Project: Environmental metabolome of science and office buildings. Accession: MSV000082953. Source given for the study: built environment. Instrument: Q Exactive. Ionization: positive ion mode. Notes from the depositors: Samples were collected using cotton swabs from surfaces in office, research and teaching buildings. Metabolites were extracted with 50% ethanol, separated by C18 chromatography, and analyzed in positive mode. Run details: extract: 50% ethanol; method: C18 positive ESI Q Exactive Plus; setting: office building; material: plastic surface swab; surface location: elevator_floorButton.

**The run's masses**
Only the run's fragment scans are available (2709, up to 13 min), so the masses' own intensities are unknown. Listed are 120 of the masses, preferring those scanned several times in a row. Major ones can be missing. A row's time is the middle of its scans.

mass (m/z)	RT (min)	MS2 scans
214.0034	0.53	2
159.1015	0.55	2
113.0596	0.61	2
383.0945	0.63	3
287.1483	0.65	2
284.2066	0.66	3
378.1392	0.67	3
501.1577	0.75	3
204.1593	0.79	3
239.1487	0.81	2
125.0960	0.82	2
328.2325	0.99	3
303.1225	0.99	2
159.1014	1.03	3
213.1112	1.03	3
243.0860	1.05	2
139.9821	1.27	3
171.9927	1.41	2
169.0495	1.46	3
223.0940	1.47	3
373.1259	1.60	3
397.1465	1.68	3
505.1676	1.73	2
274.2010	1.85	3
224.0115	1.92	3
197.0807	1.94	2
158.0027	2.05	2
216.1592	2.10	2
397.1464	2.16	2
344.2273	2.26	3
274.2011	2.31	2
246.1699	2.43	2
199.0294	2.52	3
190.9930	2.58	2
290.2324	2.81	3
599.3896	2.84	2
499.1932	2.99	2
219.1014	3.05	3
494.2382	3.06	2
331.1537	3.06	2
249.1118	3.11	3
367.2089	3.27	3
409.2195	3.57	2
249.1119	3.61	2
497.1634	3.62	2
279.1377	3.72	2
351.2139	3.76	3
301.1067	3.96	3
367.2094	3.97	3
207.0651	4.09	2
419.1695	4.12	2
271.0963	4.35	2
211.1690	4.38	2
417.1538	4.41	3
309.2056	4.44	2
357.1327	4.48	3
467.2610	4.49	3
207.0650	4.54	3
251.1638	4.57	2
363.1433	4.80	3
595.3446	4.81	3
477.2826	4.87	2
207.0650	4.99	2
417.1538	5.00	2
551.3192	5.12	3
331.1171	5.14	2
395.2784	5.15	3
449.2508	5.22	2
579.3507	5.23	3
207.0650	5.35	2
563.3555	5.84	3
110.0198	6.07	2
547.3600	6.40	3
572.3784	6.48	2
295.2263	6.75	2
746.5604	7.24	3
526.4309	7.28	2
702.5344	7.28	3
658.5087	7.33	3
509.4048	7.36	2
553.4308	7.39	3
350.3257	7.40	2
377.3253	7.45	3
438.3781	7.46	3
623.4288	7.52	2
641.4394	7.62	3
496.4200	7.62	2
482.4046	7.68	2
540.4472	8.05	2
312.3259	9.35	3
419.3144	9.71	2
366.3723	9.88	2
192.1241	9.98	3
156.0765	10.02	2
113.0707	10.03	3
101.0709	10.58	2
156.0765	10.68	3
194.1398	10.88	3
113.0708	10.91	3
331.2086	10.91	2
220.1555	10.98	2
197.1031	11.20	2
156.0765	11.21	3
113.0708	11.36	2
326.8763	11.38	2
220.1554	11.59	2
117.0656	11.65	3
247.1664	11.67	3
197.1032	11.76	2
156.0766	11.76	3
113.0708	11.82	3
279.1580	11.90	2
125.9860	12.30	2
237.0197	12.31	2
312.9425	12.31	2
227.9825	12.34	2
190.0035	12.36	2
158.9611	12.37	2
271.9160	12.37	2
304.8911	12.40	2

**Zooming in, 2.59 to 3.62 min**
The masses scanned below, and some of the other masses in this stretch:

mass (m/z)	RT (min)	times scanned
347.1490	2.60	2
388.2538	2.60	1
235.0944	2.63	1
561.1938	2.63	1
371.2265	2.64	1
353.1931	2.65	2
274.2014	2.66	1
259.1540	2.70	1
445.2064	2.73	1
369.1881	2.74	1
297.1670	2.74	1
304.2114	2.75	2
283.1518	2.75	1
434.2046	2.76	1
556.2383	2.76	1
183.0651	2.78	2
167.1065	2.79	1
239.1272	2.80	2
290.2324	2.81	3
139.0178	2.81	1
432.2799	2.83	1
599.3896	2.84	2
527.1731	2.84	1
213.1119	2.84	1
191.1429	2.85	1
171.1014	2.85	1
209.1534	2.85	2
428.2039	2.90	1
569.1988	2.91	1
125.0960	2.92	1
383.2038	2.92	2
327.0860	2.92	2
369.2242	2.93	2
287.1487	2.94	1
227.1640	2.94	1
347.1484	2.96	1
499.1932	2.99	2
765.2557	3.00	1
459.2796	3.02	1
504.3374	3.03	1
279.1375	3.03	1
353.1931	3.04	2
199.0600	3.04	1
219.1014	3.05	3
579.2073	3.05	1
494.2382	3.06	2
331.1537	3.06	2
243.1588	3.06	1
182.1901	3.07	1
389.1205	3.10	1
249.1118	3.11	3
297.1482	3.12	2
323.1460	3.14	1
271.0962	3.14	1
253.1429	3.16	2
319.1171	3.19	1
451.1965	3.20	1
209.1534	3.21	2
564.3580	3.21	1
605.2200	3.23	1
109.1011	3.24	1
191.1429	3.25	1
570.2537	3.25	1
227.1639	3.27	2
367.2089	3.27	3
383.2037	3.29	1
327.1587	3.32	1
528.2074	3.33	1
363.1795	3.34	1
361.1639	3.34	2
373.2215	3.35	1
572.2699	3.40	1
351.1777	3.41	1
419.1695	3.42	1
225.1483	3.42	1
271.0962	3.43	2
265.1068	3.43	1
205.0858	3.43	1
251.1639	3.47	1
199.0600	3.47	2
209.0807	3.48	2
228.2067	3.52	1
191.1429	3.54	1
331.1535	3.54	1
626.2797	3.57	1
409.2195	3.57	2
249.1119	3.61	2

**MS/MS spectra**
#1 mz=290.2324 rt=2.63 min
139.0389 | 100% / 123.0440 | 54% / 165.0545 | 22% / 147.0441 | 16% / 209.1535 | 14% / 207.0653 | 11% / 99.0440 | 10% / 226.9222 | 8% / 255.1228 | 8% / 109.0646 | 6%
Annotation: Not annotated.

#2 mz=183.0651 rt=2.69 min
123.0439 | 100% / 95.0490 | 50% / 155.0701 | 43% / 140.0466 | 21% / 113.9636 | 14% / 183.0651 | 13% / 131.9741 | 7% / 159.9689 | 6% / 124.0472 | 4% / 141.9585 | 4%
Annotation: Syringaldehyde, C9H10O4, [M+H]+, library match (level 2). SMILES COc1cc(C=O)cc(OC)c1O. Compound class: Phenols.
Peak formulas, by exact mass: 95.0490 C6H7O+ (C3H4O3 lost); 123.0439 C7H7O2+ (C2H4O2 lost); 140.0466 C7H8O3+•; 155.0701 C8H11O3+ (CO lost); 183.0651 C9H11O4+ precursor

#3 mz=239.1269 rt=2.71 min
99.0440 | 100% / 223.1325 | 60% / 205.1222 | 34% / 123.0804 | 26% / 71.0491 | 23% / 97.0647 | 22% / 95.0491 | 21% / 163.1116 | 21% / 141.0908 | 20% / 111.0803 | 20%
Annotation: Ion formula probably C13H19O4+. This scan alone may not settle the call. (p = 0.62).
Peak formulas, by exact mass: 71.0491 C4H7O+ (C9H12O3 lost); 95.0491 C6H7O+ (C7H12O3 lost); 97.0647 C6H9O+ (C7H10O3 lost); 99.0440 C5H7O2+ (C8H12O2 lost); 111.0803 C7H11O+ (C6H8O3 lost); 123.0804 C8H11O+ (C5H8O3 lost); 141.0908 C8H13O2+ (C5H6O2 lost); 163.1116 C11H15O+ (C2H4O3 lost)

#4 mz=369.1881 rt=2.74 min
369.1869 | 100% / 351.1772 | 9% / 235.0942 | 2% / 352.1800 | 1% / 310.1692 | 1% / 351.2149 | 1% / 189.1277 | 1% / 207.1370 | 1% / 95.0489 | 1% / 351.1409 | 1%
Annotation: Candidate ion formulas, none certain: C17H30NaO7+ 0.90. The first would be C17H30O7 as [M+Na]+. Under C17H30NaO7+: peaks explained: 351.1772 C17H28NaO6+, 235.0942 C11H16NaO4+, 207.1370 C13H19O2+, 189.1277 C13H17O+, 95.0489 C6H7O+. Neutral losses: H2O to 351.1772.

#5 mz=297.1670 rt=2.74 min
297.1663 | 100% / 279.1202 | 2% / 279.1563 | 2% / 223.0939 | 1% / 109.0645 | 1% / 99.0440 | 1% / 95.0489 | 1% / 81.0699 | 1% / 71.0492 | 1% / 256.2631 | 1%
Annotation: C14H26NaO5+; most likely C14H26O5 as [M+Na]+. No structure assigned. (p = 0.80).
Peak formulas, by exact mass: 71.0492 C4H7O+; 81.0699 C6H9+; 95.0489 C6H7O+; 99.0440 C5H7O2+ (C9H19NaO3 lost); 109.0645 C7H9O+; 223.0939 C10H16NaO4+ (C4H10O lost); 279.1563 C14H24NaO4+ (H2O lost); 297.1663 C14H26NaO5+ precursor

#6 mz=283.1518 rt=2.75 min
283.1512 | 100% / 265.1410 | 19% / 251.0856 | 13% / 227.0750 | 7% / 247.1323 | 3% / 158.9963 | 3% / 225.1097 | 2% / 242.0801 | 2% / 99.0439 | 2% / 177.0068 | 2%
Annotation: Neutral losses: H2O to 265.1410. Fragments with one fitting formula: 99.0439 C5H7O2+.

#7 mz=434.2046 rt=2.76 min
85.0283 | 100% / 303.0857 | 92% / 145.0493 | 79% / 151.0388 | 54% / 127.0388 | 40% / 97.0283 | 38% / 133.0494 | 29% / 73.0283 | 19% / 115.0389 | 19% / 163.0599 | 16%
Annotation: Fragments with one fitting formula: 163.0599 C6H11O5+, 145.0493 C6H9O4+, 133.0494 C5H9O4+, 127.0388 C6H7O3+, 115.0389 C5H7O3+, 97.0283 C5H5O2+, 85.0283 C4H5O2+, 73.0283 C3H5O2+. Possible markers: 163.0599 (hexose oxonium).

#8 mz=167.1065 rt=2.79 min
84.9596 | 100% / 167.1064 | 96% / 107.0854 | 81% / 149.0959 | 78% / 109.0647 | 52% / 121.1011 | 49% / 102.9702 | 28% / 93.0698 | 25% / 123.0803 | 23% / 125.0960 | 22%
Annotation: Composition C10H15O2+; not identified further. (p = 1.00).
Peak formulas, by exact mass: 93.0698 C7H9+ (C3H6O2 lost); 107.0854 C8H11+ (C2H4O2 lost); 109.0647 C7H9O+ (C3H6O lost); 121.1011 C9H13+ (CH2O2 lost); 123.0803 C8H11O+ (C2H4O lost); 125.0960 C8H13O+ (C2H2O lost); 149.0959 C10H13O+ (H2O lost); 167.1064 C10H15O2+ precursor

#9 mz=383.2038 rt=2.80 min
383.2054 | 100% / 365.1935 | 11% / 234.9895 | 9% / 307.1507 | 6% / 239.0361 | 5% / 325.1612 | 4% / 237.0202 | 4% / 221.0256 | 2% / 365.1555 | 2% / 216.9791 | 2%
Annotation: C18H32NaO7+; most likely C18H32O7 as [M+Na]+. No structure assigned.

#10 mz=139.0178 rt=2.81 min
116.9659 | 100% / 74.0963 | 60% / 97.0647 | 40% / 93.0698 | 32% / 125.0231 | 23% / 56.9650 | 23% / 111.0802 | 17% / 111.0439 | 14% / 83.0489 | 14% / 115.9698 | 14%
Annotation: No confident match or formula.

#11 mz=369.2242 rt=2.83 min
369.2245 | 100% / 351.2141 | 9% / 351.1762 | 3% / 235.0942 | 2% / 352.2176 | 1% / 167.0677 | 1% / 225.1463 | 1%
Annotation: C18H34NaO6+; most likely C18H34O6 as [M+Na]+. No structure assigned. (p = 0.98).
Peak formulas, by exact mass: 167.0677 C7H12NaO3+; 225.1463 C11H22NaO3+ (C7H12O3 lost); 351.2141 C18H32NaO5+ (H2O lost); 369.2245 C18H34NaO6+ precursor
Possible structures for C18H34O6 [M+Na]+ (probability): Phloionic acid, O=C(O)CCCCCCCC(O)C(O)CCCCCCCC(=O)O: 0.14; 13-(2,3-dihydroxycyclopentyl)-6,7-dihydroxytridecanoic acid, O=C(O)CCCCC(O)C(O)CCCCCCC1CCC(O)C1O: 0.03; none of these: 0.83

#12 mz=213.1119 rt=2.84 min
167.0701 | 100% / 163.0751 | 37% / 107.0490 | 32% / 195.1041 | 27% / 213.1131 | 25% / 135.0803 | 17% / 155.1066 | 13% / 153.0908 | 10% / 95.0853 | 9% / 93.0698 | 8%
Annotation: Composition C11H17O4+; not identified further. (p = 1.00). Class: Phenols.
Peak formulas, by exact mass: 93.0698 C7H9+ (C4H8O4 lost); 95.0853 C7H11+ (C4H6O4 lost); 107.0490 C7H7O+ (C4H10O3 lost); 135.0803 C9H11O+ (C2H6O3 lost); 153.0908 C9H13O2+ (C2H4O2 lost); 155.1066 C9H15O2+ (C2H2O2 lost); 163.0751 C10H11O2+; 167.0701 C9H11O3+ (C2H6O lost); 213.1131 C11H17O4+ precursor

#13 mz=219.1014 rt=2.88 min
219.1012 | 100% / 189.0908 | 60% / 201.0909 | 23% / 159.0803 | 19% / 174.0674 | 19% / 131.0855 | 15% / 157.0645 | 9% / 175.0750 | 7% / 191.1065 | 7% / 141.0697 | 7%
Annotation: Composition C13H15O3+; not identified further. (p = 1.00).
Peak formulas, by exact mass: 131.0855 C10H11+ (C3H4O3 lost); 141.0697 C11H9+ (C2H6O3 lost); 157.0645 C11H9O+ (C2H6O2 lost); 159.0803 C11H11O+ (C2H4O2 lost); 174.0674 C11H10O2+•; 175.0750 C11H11O2+ (C2H4O lost); 189.0908 C12H13O2+ (CH2O lost); 191.1065 C12H15O2+ (CO lost); 201.0909 C13H13O2+ (H2O lost); 219.1012 C13H15O3+ precursor

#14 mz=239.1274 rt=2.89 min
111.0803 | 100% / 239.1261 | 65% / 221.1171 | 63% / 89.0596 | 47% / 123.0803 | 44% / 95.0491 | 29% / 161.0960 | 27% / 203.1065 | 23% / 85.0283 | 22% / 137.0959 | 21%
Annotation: C13H19O4+; most likely C13H18O4 as [M+H]+. No structure assigned. (p = 0.96).
Peak formulas, by exact mass: 85.0283 C4H5O2+ (C9H14O2 lost); 89.0596 C4H9O2+ (C9H10O2 lost); 95.0491 C6H7O+ (C7H12O3 lost); 111.0803 C7H11O+ (C6H8O3 lost); 123.0803 C8H11O+ (C5H8O3 lost); 137.0959 C9H13O+ (C4H6O3 lost); 161.0960 C11H13O+ (C2H6O3 lost); 203.1065 C13H15O2+ (2 H2O lost); 221.1171 C13H17O3+ (H2O lost); 239.1261 C13H19O4+ precursor

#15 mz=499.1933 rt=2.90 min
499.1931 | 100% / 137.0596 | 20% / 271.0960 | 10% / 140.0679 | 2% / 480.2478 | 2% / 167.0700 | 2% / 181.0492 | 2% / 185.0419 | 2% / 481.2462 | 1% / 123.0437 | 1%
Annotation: C25H32NaO9+; most likely C25H32O9 as [M+Na]+. No structure assigned. (p = 0.97).
Peak formulas, by exact mass: 123.0437 C7H7O2+; 137.0596 C8H9O2+; 167.0700 C9H11O3+; 181.0492 C9H9O4+; 185.0419 C6H10NaO5+; 271.0960 C16H15O4+; 499.1931 C25H32NaO9+ precursor

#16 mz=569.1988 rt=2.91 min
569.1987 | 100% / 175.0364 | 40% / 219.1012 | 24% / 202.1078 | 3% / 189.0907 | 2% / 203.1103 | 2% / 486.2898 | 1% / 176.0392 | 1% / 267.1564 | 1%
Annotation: C28H34NaO11+; most likely C28H34O11 as [M+Na]+. No structure assigned. (p = 0.76).
Peak formulas, by exact mass: 175.0364 C8H8NaO3+; 189.0907 C12H13O2+; 219.1012 C13H15O3+; 569.1987 C28H34NaO11+ precursor

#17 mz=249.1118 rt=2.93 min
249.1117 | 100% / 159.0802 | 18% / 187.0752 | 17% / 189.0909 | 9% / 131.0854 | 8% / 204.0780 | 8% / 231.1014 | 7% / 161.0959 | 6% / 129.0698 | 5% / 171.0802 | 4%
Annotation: Composition C14H17O4+; not identified further. (p = 1.00).
Peak formulas, by exact mass: 129.0698 C10H9+ (C4H8O4 lost); 131.0854 C10H11+ (C4H6O4 lost); 159.0802 C11H11O+ (C3H6O3 lost); 161.0959 C11H13O+ (C3H4O3 lost); 171.0802 C12H11O+ (C2H6O3 lost); 187.0752 C12H11O2+ (C2H6O2 lost); 189.0909 C12H13O2+ (C2H4O2 lost); 204.0780 C12H12O3+•; 231.1014 C14H15O3+ (H2O lost); 249.1117 C14H17O4+ precursor

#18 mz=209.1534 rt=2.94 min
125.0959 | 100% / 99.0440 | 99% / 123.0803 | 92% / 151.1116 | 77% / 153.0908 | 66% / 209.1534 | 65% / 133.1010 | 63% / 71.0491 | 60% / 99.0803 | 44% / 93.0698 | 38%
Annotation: Composition C13H21O2+; not identified further. (p = 1.00).
Peak formulas, by exact mass: 71.0491 C4H7O+ (C9H14O lost); 93.0698 C7H9+ (C6H12O2 lost); 99.0440 C5H7O2+ (C8H14 lost); 99.0803 C6H11O+ (C7H10O lost); 123.0803 C8H11O+ (C5H10O lost); 125.0959 C8H13O+ (C5H8O lost); 133.1010 C10H13+ (C3H8O2 lost); 151.1116 C10H15O+ (C3H6O lost); 153.0908 C9H13O2+ (C4H8 lost); 209.1534 C13H21O2+ precursor

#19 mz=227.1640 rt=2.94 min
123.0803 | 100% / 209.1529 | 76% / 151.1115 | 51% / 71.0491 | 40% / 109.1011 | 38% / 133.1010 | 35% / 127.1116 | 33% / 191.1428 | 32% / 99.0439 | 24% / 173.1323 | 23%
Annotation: C13H23O3+; most likely C13H22O3 as [M+H]+. No structure assigned. (p = 0.98).
Peak formulas, by exact mass: 71.0491 C4H7O+ (C9H16O2 lost); 99.0439 C5H7O2+ (C8H16O lost); 109.1011 C8H13+ (C5H10O3 lost); 123.0803 C8H11O+ (C5H12O2 lost); 127.1116 C8H15O+ (C5H8O2 lost); 133.1010 C10H13+; 151.1115 C10H15O+ (C3H8O2 lost); 173.1323 C13H17+ (3 H2O lost); 191.1428 C13H19O+ (2 H2O lost); 209.1529 C13H21O2+ (H2O lost)

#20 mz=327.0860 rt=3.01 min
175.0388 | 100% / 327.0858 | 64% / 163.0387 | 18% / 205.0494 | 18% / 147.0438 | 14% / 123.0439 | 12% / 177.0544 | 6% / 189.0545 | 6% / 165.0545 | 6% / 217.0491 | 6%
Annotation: Composition C18H15O6+; not identified further. (p = 1.00). Class: Flavonoids.
Peak formulas, by exact mass: 123.0439 C7H7O2+; 147.0438 C9H7O2+ (C9H8O4 lost); 163.0387 C9H7O3+ (C9H8O3 lost); 165.0545 C9H9O3+ (C9H6O3 lost); 175.0388 C10H7O3+ (C8H8O3 lost); 177.0544 C10H9O3+ (C8H6O3 lost); 189.0545 C11H9O3+ (C7H6O3 lost); 205.0494 C11H9O4+ (C7H6O2 lost); 217.0491 C12H9O4+ (C6H6O2 lost); 327.0858 C18H15O6+ precursor

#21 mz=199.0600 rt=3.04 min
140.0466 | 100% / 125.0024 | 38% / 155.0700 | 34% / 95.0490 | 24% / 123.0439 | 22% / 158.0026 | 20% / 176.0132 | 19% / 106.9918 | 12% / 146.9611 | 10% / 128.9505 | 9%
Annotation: C9H11O5+; most likely C9H10O5 as [M+H]+. No structure assigned. (p = 1.00). Class: Benzene and substituted derivatives.
Peak formulas, by exact mass: 95.0490 C6H7O+ (C3H4O4 lost); 123.0439 C7H7O2+ (C2H4O3 lost); 140.0466 C7H8O3+•; 155.0700 C8H11O3+ (CO2 lost)

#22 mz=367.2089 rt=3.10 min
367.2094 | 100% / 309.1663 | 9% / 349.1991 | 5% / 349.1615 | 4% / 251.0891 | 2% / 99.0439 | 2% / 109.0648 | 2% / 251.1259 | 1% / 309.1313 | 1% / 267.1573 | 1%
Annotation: C18H32NaO6+; most likely C18H32O6 as [M+Na]+. No structure assigned. (p = 0.91).
Peak formulas, by exact mass: 99.0439 C5H7O2+; 109.0648 C7H9O+; 251.0891 C11H16NaO5+ (C7H16O lost); 251.1259 C12H20NaO4+ (C6H12O2 lost); 267.1573 C13H24NaO4+ (C5H8O2 lost); 309.1313 C14H22NaO6+ (C4H10 lost); 309.1663 C15H26NaO5+ (C3H6O lost); 349.1991 C18H30NaO5+ (H2O lost); 367.2094 C18H32NaO6+ precursor

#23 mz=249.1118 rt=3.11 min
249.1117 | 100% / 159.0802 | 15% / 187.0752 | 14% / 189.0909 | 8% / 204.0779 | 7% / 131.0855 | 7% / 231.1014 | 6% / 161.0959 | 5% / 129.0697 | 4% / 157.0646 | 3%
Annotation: Composition C14H17O4+; not identified further. (p = 1.00).
Peak formulas, by exact mass: 129.0697 C10H9+ (C4H8O4 lost); 131.0855 C10H11+ (C4H6O4 lost); 157.0646 C11H9O+ (C3H8O3 lost); 159.0802 C11H11O+ (C3H6O3 lost); 161.0959 C11H13O+ (C3H4O3 lost); 187.0752 C12H11O2+ (C2H6O2 lost); 189.0909 C12H13O2+ (C2H4O2 lost); 204.0779 C12H12O3+•; 231.1014 C14H15O3+ (H2O lost); 249.1117 C14H17O4+ precursor

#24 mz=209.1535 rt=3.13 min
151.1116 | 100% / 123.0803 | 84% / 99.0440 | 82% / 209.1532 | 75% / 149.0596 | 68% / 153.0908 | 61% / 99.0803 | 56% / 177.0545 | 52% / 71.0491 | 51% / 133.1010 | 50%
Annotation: Composition C13H21O2+; not identified further. (p = 1.00).
Peak formulas, by exact mass: 71.0491 C4H7O+ (C9H14O lost); 99.0440 C5H7O2+ (C8H14 lost); 99.0803 C6H11O+ (C7H10O lost); 123.0803 C8H11O+ (C5H10O lost); 133.1010 C10H13+ (C3H8O2 lost); 151.1116 C10H15O+ (C3H6O lost); 153.0908 C9H13O2+ (C4H8 lost); 209.1532 C13H21O2+ precursor

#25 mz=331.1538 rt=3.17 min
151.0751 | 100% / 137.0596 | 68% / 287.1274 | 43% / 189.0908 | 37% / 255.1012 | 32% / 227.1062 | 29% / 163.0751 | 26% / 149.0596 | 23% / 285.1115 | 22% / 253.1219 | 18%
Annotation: Composition C19H23O5+; not identified further. (p = 1.00).
Peak formulas, by exact mass: 137.0596 C8H9O2+ (C11H14O3 lost); 149.0596 C9H9O2+ (C10H14O3 lost); 151.0751 C9H11O2+ (C10H12O3 lost); 163.0751 C10H11O2+ (C9H12O3 lost); 189.0908 C12H13O2+ (C7H10O3 lost); 227.1062 C15H15O2+ (C4H8O3 lost); 253.1219 C17H17O2+ (C2H6O3 lost); 255.1012 C16H15O3+ (C3H8O2 lost); 285.1115 C17H17O4+ (C2H6O lost); 287.1274 C17H19O4+ (C2H4O lost)

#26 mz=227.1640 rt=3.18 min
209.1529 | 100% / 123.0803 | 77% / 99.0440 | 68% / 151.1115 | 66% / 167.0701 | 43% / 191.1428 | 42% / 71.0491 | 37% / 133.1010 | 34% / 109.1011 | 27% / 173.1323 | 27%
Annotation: C13H23O3+; most likely C13H22O3 as [M+H]+. No structure assigned. (p = 0.98).
Peak formulas, by exact mass: 71.0491 C4H7O+ (C9H16O2 lost); 99.0440 C5H7O2+ (C8H16O lost); 109.1011 C8H13+ (C5H10O3 lost); 123.0803 C8H11O+ (C5H12O2 lost); 133.1010 C10H13+; 151.1115 C10H15O+ (C3H8O2 lost); 173.1323 C13H17+ (3 H2O lost); 191.1428 C13H19O+ (2 H2O lost); 209.1529 C13H21O2+ (H2O lost)

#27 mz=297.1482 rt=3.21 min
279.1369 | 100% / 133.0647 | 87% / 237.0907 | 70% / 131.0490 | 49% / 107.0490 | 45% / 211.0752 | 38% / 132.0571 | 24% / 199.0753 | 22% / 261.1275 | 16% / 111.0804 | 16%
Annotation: Composition C19H21O3+; not identified further. (p = 1.00).
Peak formulas, by exact mass: 107.0490 C7H7O+ (C12H14O2 lost); 111.0804 C7H11O+ (C12H10O2 lost); 131.0490 C9H7O+ (C10H14O2 lost); 132.0571 C9H8O+•; 133.0647 C9H9O+ (C10H12O2 lost); 199.0753 C13H11O2+ (C6H10O lost); 211.0752 C14H11O2+ (C5H10O lost); 237.0907 C16H13O2+ (C3H8O lost); 261.1275 C19H17O+ (2 H2O lost); 279.1369 C19H19O2+ (H2O lost)

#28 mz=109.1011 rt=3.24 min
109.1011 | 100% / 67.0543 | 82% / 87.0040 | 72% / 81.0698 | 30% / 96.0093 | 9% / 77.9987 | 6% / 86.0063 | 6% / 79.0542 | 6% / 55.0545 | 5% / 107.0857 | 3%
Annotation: Composition C8H13+; not identified further. (p = 1.00).
Peak formulas, by exact mass: 55.0545 C4H7+ (C4H6 lost); 67.0543 C5H7+ (C3H6 lost); 79.0542 C6H7+ (C2H6 lost); 81.0698 C6H9+ (C2H4 lost); 109.1011 C8H13+ precursor

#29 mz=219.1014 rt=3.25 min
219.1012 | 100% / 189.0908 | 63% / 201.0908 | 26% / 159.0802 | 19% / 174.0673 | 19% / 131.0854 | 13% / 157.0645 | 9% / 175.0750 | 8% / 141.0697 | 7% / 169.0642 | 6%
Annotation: Composition C13H15O3+; not identified further. (p = 1.00).
Peak formulas, by exact mass: 131.0854 C10H11+ (C3H4O3 lost); 141.0697 C11H9+ (C2H6O3 lost); 157.0645 C11H9O+ (C2H6O2 lost); 159.0802 C11H11O+ (C2H4O2 lost); 169.0642 C12H9O+; 174.0673 C11H10O2+•; 175.0750 C11H11O2+ (C2H4O lost); 189.0908 C12H13O2+ (CH2O lost); 201.0908 C13H13O2+ (H2O lost); 219.1012 C13H15O3+ precursor

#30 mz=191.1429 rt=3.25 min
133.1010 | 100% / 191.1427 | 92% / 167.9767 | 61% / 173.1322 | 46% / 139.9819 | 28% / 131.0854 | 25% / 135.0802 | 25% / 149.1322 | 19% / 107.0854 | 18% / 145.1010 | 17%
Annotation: Composition C13H19O+; not identified further. (p = 1.00).
Peak formulas, by exact mass: 107.0854 C8H11+ (C5H8O lost); 131.0854 C10H11+ (C3H8O lost); 133.1010 C10H13+ (C3H6O lost); 135.0802 C9H11O+ (C4H8 lost); 145.1010 C11H13+ (C2H6O lost); 149.1322 C11H17+ (C2H2O lost); 173.1322 C13H17+ (H2O lost); 191.1427 C13H19O+ precursor

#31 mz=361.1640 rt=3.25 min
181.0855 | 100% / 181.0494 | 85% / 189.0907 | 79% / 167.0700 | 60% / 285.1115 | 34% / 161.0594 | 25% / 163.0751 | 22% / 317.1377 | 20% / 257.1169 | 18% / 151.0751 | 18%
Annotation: Composition C20H25O6+; not identified further. (p = 1.00).
Peak formulas, by exact mass: 151.0751 C9H11O2+; 161.0594 C10H9O2+; 163.0751 C10H11O2+ (C10H14O4 lost); 167.0700 C9H11O3+ (C11H14O3 lost); 181.0494 C9H9O4+ (C11H16O2 lost); 181.0855 C10H13O3+ (C10H12O3 lost); 189.0907 C12H13O2+ (C8H12O4 lost); 257.1169 C16H17O3+ (C4H8O3 lost); 285.1115 C17H17O4+ (C3H8O2 lost); 317.1377 C18H21O5+ (C2H4O lost)

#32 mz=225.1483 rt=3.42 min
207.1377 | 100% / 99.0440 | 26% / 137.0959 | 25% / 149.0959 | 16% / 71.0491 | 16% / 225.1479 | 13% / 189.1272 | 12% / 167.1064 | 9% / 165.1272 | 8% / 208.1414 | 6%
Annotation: Composition C13H21O3+; not identified further. (p = 1.00).
Peak formulas, by exact mass: 71.0491 C4H7O+ (C9H14O2 lost); 99.0440 C5H7O2+ (C8H14O lost); 137.0959 C9H13O+ (C4H8O2 lost); 149.0959 C10H13O+ (C3H8O2 lost); 165.1272 C11H17O+ (C2H4O2 lost); 167.1064 C10H15O2+ (C3H6O lost); 189.1272 C13H17O+ (2 H2O lost); 207.1377 C13H19O2+ (H2O lost); 225.1479 C13H21O3+ precursor

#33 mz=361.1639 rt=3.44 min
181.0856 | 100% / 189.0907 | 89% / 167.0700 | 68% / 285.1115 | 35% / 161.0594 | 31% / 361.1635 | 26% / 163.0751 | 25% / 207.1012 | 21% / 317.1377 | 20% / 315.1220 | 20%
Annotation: Composition C20H25O6+; not identified further. (p = 1.00).
Peak formulas, by exact mass: 161.0594 C10H9O2+; 163.0751 C10H11O2+ (C10H14O4 lost); 167.0700 C9H11O3+ (C11H14O3 lost); 181.0856 C10H13O3+ (C10H12O3 lost); 189.0907 C12H13O2+ (C8H12O4 lost); 207.1012 C12H15O3+ (C8H10O3 lost); 285.1115 C17H17O4+ (C3H8O2 lost); 315.1220 C18H19O5+ (C2H6O lost); 317.1377 C18H21O5+ (C2H4O lost); 361.1635 C20H25O6+ precursor

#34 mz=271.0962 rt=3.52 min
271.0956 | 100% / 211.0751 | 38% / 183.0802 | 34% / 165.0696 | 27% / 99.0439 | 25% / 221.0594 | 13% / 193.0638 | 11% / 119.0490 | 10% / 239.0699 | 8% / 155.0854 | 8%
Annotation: Composition C16H15O4+; not identified further. (p = 1.00). Class: Stilbenes.
Peak formulas, by exact mass: 99.0439 C5H7O2+ (C11H8O2 lost); 119.0490 C8H7O+ (C8H8O3 lost); 155.0854 C12H11+ (C4H4O4 lost); 165.0696 C13H9+ (C3H6O4 lost); 183.0802 C13H11O+ (C3H4O3 lost); 193.0638 C14H9O+ (C2H6O3 lost); 211.0751 C14H11O2+ (C2H4O2 lost); 221.0594 C15H9O2+; 239.0699 C15H11O3+ (CH4O lost); 271.0956 C16H15O4+ precursor

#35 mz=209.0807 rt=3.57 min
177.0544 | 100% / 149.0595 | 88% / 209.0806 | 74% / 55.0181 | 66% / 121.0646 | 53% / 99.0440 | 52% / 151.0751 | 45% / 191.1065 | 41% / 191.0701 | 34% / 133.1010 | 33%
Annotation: Composition C11H13O4+; not identified further. (p = 1.00).
Peak formulas, by exact mass: 55.0181 C3H3O+ (C8H10O3 lost); 99.0440 C5H7O2+ (C6H6O2 lost); 121.0646 C8H9O+ (C3H4O3 lost); 149.0595 C9H9O2+ (C2H4O2 lost); 151.0751 C9H11O2+ (C2H2O2 lost); 177.0544 C10H9O3+ (CH4O lost); 191.0701 C11H11O3+ (H2O lost); 209.0806 C11H13O4+ precursor

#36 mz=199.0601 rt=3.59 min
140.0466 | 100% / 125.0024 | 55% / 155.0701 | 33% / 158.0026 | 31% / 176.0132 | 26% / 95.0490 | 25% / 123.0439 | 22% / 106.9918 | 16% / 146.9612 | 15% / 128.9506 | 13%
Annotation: C9H11O5+; most likely C9H10O5 as [M+H]+. No structure assigned. (p = 1.00). Class: Benzene and substituted derivatives.
Peak formulas, by exact mass: 95.0490 C6H7O+ (C3H4O4 lost); 123.0439 C7H7O2+ (C2H4O3 lost); 140.0466 C7H8O3+•; 155.0701 C8H11O3+ (CO2 lost)

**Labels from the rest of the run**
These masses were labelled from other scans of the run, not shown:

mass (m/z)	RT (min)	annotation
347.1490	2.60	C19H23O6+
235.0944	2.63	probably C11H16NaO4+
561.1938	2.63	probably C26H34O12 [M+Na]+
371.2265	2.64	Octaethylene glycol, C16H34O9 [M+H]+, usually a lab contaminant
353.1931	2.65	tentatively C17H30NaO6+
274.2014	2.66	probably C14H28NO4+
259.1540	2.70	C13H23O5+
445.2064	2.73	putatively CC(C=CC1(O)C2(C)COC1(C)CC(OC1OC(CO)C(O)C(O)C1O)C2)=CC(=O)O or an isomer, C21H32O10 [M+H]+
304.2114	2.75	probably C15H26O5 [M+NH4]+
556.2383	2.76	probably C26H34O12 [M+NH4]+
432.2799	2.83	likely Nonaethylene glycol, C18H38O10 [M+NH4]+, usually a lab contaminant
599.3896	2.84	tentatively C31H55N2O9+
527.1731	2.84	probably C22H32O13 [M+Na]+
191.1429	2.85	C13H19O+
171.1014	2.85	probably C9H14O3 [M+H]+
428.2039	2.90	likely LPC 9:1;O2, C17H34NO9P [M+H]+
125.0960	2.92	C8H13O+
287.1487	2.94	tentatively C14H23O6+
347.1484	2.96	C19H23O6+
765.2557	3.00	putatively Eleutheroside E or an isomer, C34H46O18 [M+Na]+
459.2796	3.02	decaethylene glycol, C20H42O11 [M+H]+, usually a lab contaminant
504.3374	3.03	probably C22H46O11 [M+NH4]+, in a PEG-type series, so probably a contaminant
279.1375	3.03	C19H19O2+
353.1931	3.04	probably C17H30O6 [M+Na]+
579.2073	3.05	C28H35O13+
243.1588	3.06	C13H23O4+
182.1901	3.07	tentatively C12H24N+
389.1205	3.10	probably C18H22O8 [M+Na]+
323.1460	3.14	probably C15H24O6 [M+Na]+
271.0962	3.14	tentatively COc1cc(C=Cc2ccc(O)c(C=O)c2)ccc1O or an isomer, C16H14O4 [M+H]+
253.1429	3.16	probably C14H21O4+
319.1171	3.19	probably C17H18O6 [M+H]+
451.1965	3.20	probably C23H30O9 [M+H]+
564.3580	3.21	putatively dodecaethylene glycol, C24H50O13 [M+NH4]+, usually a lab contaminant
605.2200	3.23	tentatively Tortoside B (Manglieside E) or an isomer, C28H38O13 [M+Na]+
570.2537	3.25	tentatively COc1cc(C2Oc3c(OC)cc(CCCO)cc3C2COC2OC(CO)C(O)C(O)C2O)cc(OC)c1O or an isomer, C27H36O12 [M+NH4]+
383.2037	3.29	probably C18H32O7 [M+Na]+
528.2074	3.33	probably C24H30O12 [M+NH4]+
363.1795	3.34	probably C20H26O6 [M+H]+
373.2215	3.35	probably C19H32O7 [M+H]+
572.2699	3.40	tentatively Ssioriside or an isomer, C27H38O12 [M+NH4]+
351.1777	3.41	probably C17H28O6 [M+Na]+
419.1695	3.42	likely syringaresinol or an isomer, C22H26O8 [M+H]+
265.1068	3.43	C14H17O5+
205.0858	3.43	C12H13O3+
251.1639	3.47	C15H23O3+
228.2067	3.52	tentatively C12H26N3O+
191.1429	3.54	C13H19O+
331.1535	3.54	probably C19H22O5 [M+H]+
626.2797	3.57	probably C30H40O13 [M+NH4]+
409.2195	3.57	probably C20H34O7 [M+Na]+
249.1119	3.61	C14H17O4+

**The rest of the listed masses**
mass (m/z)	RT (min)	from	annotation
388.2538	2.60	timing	probably [M+NH4]+ of the molecule that gives 371.2265 (Octaethylene glycol), usually a lab contaminant
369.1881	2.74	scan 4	unassigned
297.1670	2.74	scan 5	probably C14H26O5 [M+Na]+
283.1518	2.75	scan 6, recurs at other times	unassigned (perhaps background, or a peak's tail)
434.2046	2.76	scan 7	unassigned
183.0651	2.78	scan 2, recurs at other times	putatively Syringaldehyde, C9H10O4 [M+H]+ (perhaps background, or a peak's tail)
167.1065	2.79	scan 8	C10H15O2+
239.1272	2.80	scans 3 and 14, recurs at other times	probably C13H18O4 [M+H]+ (perhaps background, or a peak's tail)
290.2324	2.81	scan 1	unassigned
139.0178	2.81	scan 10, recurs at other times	unassigned (perhaps background, or a peak's tail)
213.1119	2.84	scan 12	C11H17O4+
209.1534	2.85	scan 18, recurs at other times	C13H21O2+ (perhaps background, or a peak's tail)
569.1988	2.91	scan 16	probably C28H34O11 [M+Na]+
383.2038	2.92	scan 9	probably C18H32O7 [M+Na]+
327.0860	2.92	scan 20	C18H15O6+
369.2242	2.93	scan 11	probably C18H34O6 [M+Na]+
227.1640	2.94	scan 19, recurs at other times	probably C13H22O3 [M+H]+ (perhaps background, or a peak's tail)
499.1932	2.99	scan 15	probably C25H32O9 [M+Na]+
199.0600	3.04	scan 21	probably C9H10O5 [M+H]+
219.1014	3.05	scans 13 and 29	C13H15O3+
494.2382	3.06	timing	probably [M+NH4]+ of the molecule that gives 499.1932 (C25H32O9)
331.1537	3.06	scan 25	C19H23O5+
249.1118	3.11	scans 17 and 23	C14H17O4+
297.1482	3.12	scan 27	C19H21O3+
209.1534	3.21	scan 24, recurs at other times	C13H21O2+ (perhaps background, or a peak's tail)
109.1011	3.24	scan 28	C8H13+
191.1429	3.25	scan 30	C13H19O+
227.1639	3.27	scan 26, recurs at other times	probably C13H22O3 [M+H]+ (perhaps background, or a peak's tail)
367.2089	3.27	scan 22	probably C18H32O6 [M+Na]+
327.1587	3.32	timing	probably [M+H-2H2O]+ of the molecule that gives 363.1795 (C20H26O6)
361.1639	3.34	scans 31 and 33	C20H25O6+
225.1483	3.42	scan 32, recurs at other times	C13H21O3+ (perhaps background, or a peak's tail)
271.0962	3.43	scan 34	C16H15O4+
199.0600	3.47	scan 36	probably C9H10O5 [M+H]+
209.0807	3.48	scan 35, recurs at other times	C11H13O4+ (perhaps background, or a peak's tail)

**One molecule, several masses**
- At 2.64 min, 2 masses probably come from one molecule, Octaethylene glycol (C16H34O9), usually a lab contaminant: 371.2265 [M+H]+ and 388.2538 [M+NH4]+.
- At 2.99 min, 2 masses probably come from one molecule, C25H32O9: 499.1932 [M+Na]+ and 494.2382 [M+NH4]+.
- At 3.34 min, 2 masses probably come from one molecule, C20H26O6: 363.1795 [M+H]+ and 327.1587 [M+H-2H2O]+.